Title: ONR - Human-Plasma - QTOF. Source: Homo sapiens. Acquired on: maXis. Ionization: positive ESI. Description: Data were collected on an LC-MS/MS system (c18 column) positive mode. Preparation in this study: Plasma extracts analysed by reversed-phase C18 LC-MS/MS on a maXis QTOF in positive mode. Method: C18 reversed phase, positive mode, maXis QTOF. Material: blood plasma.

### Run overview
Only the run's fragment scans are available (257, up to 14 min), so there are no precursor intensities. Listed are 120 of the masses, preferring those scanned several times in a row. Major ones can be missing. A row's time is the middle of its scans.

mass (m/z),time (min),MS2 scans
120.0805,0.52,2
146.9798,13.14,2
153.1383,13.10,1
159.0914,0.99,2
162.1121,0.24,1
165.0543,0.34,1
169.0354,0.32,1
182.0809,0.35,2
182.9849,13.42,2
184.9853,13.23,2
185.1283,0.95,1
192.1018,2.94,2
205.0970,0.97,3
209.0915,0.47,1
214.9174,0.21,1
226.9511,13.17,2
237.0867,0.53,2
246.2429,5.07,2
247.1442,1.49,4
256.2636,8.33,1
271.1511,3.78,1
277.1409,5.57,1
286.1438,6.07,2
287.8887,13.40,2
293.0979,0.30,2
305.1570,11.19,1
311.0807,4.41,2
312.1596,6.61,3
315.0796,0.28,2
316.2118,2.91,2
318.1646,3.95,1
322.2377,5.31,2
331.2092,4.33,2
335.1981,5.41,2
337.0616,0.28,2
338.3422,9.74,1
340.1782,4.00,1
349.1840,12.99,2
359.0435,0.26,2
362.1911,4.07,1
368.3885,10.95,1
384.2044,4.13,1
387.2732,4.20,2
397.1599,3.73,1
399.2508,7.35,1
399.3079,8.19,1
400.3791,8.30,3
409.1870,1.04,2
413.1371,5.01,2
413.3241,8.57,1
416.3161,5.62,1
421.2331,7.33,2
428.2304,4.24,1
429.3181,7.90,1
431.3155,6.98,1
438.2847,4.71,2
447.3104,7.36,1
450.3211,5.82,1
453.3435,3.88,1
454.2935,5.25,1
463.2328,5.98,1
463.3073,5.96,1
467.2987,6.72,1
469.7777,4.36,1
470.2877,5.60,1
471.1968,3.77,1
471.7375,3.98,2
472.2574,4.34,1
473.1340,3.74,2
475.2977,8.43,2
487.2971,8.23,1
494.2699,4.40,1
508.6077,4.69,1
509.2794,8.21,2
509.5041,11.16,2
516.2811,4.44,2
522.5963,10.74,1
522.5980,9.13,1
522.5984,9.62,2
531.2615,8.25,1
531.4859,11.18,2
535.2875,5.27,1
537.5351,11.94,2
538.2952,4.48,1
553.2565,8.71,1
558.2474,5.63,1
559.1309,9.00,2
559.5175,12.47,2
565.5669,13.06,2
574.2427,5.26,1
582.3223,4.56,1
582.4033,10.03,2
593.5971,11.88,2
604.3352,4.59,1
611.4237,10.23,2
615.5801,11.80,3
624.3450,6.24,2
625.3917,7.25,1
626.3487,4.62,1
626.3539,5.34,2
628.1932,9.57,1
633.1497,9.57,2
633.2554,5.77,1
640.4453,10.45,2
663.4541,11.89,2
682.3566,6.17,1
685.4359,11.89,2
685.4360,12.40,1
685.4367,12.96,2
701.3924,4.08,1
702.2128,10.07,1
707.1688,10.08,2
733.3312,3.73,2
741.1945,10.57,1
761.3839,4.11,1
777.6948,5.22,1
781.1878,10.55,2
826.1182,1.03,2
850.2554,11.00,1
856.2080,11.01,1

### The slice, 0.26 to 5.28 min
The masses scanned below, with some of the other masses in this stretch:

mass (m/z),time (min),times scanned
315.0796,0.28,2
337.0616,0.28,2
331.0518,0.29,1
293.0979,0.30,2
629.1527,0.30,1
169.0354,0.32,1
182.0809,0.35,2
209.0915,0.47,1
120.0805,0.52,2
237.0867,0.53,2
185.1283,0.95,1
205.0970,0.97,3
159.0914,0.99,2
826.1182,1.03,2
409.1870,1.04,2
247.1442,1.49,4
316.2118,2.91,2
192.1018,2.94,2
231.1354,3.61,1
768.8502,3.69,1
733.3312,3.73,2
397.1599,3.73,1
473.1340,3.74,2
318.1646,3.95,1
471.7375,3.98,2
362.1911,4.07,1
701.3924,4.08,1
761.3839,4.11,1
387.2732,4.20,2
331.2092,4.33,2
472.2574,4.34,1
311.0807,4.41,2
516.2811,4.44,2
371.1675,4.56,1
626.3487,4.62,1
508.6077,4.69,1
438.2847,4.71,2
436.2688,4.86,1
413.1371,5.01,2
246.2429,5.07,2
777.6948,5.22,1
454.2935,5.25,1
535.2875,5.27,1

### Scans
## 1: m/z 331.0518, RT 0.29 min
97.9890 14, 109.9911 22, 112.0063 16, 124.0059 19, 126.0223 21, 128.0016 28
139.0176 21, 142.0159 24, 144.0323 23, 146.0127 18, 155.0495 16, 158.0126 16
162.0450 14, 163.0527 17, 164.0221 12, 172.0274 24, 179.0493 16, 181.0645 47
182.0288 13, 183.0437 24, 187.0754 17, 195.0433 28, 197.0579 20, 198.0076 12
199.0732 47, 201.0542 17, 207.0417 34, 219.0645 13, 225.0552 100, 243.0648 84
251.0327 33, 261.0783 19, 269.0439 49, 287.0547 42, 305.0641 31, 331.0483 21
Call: Probably not a sample metabolite as such: calcium adduct ion, CaC12H19O6S+.

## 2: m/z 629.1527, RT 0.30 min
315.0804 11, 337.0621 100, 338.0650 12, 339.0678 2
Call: Formula: undetermined. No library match.

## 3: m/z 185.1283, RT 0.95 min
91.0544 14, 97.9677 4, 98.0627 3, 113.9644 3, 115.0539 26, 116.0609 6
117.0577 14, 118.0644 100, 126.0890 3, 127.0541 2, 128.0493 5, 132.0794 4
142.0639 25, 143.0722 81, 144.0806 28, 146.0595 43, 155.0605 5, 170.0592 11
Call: Ion formula probably C9H17N2O2+. Some main peaks are unassigned, so the spectrum may be mixed.

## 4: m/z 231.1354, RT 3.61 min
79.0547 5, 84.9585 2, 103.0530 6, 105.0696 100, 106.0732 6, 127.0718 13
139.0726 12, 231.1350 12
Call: Likely formula C11H14N6 ([M+H]+, ion C11H15N6+).
Structure candidates for C11H14N6 [M+H]+, most likely first: 2-N-[(2-methylphenyl)methyl]-1,3,5-triazine-2,4,6-triamine, Cc1ccccc1CNc1nc(N)nc(N)n1 50%; 2-N-[(4-methylphenyl)methyl]-1,3,5-triazine-2,4,6-triamine, Cc1ccc(CNc2nc(N)nc(N)n2)cc1 4%; none of these 46%
Assigned peaks: 79.0547: C6H7+ loss of C5H8N6; 231.1350: C11H15N6+ precursor

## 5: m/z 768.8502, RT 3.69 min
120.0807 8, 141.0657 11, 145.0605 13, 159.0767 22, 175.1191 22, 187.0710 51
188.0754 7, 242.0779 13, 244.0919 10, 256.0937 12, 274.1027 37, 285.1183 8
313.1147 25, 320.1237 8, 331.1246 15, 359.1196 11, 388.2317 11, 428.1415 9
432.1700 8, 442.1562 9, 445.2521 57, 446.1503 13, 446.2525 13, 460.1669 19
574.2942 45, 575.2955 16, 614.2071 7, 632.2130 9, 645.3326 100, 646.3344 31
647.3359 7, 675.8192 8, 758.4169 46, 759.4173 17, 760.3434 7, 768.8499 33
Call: Low-mass fragments fit 145.0605 C5H9N2O3+, 141.0657 C6H9N2O2+, 120.0807 C8H10N+. Formula: undetermined. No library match.

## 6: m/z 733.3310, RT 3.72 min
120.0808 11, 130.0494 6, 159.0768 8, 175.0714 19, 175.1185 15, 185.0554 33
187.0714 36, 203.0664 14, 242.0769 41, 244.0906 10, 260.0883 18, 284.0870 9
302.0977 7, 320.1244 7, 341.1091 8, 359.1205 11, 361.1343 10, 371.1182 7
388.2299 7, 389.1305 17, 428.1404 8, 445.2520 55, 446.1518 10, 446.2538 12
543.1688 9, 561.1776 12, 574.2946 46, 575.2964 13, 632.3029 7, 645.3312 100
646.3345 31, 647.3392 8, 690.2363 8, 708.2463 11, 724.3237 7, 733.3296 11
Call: Low-mass fragments fit 130.0494 C5H8NO3+, 120.0808 C8H10N+. Formula: undetermined. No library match.

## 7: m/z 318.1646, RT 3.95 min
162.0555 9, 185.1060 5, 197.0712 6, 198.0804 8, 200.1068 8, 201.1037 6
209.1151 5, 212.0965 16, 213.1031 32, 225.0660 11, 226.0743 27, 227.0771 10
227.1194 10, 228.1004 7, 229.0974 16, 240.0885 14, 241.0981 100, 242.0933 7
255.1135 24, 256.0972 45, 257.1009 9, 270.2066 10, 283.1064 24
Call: Probably not a sample metabolite as such: calcium adduct ion, CaC13H30N2O2S+.

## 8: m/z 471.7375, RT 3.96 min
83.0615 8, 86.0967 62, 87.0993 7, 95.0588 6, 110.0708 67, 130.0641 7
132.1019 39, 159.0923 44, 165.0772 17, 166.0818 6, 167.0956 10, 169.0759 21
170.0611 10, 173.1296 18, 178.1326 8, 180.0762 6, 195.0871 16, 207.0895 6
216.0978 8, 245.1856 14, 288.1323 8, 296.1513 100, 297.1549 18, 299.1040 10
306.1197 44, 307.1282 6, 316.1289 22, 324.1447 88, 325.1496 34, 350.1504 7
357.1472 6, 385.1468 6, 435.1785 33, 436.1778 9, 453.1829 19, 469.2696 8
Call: Low-mass fragments fit 132.1019 C6H14NO2+, 130.0641 C9H8N+, 110.0708 C5H8N3+, 86.0967 C5H12N+. Formula: undetermined. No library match.

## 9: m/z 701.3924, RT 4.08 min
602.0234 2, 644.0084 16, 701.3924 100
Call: Composition C30H62NaO16+; not identified further. Another ion of the same compound would help confirm this.

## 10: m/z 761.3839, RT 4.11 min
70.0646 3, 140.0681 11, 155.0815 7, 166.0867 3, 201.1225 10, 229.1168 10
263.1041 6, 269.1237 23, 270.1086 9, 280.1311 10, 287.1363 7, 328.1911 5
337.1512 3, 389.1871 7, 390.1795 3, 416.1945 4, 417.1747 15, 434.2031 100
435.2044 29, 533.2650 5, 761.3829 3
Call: Ion formula probably C35H53N8O11+. Likely class: Carboxylic acids and derivatives.
Structure candidates for C35H52N8O11 [M+H]+, most likely first: CCC(C)C(NC(=O)C(N)CC(=O)O)C(=O)NC(C(=O)N1CCCC1C(=O)NCC(=O)NC(CC(N)=O)C(=O)NC(Cc1ccccc1)C(=O)O)C(C)C (in silico) 10%; none of these 90%
Assigned peaks: 155.0815: C7H11N2O2+; 201.1225: C9H17N2O3+; 229.1168: C10H17N2O4+; 287.1363: C12H15N8O+; 328.1911: C20H26NO3+; 761.3829: C35H53N8O11+ precursor

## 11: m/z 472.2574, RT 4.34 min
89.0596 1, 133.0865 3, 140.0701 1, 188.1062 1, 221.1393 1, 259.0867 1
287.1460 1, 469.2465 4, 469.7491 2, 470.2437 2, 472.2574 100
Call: Low-mass fragments fit 133.0865 C6H13O3+, 89.0596 C4H9O2+. Formula: undetermined. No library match.

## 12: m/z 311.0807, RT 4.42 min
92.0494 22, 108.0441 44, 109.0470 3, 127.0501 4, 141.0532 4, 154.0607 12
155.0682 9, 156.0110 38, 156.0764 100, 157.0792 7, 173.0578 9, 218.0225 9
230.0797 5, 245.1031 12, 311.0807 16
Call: Likely Sulfadimethoxine, COc1cc(NS(=O)(=O)c2ccc(N)cc2)nc(OC)n1 (C12H14N4O4S, [M+H]+).
Structure candidates for C12H14N4O4S [M+H]+, most likely first: Sulfadimethoxine, COc1cc(NS(=O)(=O)c2ccc(N)cc2)nc(OC)n1 79%; sulphamoprine, COc1cc(OC)nc(NS(=O)(=O)c2ccc(N)cc2)n1 9%; Sulfadoxine, COc1ncnc(NS(=O)(=O)c2ccc(N)cc2)c1OC 5%; none of these 7%
Assigned peaks: 92.0494: C6H6N+ from *c1ccc(N)cc1; 108.0441: C6H6NO+; 127.0501: C5H7N2O2+ loss of C7H8N2O2S; 154.0607: C6H8N3O2+ from *Nc1cc(OC)nc(OC)n1; 156.0110: C6H6NO2S+ from *S(=O)(=O)c1ccc(N)cc1; 156.0764: C6H10N3O2+ from *Nc1cc(OC)nc(OC)n1; 218.0225: C6H8N3O4S+ from *S(=O)(=O)Nc1cc(OC)nc(OC)n1; 245.1031: C12H13N4O2+ loss of H2O2S; 311.0807: C12H15N4O4S+ precursor

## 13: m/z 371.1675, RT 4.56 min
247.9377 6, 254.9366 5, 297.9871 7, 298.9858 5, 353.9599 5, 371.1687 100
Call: Ion formula probably C16H28NaO8+. This scan alone may not settle the call.

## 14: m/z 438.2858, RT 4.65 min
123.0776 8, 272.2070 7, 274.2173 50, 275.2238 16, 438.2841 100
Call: Ion formula probably C24H40NO6+.
Assigned peaks: 274.2173: C18H28NO+ loss of C6H12O5; 275.2238: C18H29NO+•; 438.2841: C24H40NO6+ precursor

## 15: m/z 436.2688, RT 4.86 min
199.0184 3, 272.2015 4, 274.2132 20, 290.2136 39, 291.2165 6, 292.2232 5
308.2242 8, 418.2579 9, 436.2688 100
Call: Composition C24H38NO6+; not identified further.

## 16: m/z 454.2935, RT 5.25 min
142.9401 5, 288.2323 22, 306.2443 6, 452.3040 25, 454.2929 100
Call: Composition C26H41NNaO4+; not identified further. Another ion of the same compound would help confirm this.

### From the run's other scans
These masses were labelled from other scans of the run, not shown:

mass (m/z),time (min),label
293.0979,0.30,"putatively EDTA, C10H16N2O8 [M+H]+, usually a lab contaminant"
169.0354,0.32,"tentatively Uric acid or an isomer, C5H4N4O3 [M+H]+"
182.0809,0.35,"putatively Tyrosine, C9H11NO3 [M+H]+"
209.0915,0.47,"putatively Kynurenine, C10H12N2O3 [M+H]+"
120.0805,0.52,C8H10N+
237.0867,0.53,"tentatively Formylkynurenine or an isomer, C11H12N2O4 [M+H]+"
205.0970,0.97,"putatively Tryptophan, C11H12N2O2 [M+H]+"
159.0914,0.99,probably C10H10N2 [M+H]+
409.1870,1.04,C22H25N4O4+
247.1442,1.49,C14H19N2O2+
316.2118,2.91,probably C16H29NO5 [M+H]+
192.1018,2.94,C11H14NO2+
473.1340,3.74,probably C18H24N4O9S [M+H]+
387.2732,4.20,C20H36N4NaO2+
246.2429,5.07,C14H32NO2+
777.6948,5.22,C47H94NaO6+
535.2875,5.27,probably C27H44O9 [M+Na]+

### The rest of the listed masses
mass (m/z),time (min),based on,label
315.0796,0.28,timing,"probably [M+Na]+ of the molecule that gives 293.0979 (putatively EDTA), usually a lab contaminant"
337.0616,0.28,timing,"probably [M+2Na-H]+ of the molecule that gives 293.0979 (putatively EDTA), usually a lab contaminant"
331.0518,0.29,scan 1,probably a calcium adduct ion
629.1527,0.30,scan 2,unknown
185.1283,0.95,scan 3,tentatively C9H17N2O2+ (the spectrum may be mixed)
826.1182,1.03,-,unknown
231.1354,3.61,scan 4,probably C11H14N6 [M+H]+
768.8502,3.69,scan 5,unknown
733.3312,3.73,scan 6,unknown
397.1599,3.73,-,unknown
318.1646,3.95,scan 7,probably a calcium adduct ion
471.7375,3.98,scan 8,unknown
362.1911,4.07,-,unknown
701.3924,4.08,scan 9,probably C30H62NaO16+
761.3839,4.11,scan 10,tentatively C35H53N8O11+
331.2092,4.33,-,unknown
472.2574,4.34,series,"probably an ethoxylated polymer, in a series with steps of C2H4O"
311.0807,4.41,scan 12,"likely Sulfadimethoxine, C12H14N4O4S [M+H]+, often an added standard"
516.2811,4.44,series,"probably an ethoxylated polymer, in a series with steps of C2H4O"
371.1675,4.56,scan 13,tentatively C16H28NaO8+
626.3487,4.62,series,"probably an ethoxylated polymer, in a series with steps of C2H4O"
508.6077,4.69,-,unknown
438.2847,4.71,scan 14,tentatively C24H40NO6+
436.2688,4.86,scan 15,probably C24H38NO6+
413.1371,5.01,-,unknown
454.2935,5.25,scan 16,probably C26H41NNaO4+

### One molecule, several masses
- At 0.30 min, 3 masses probably come from one molecule, putatively EDTA (C10H16N2O8), usually a lab contaminant: 293.0979 [M+H]+, 315.0796 [M+Na]+ and 337.0616 [M+2Na-H]+.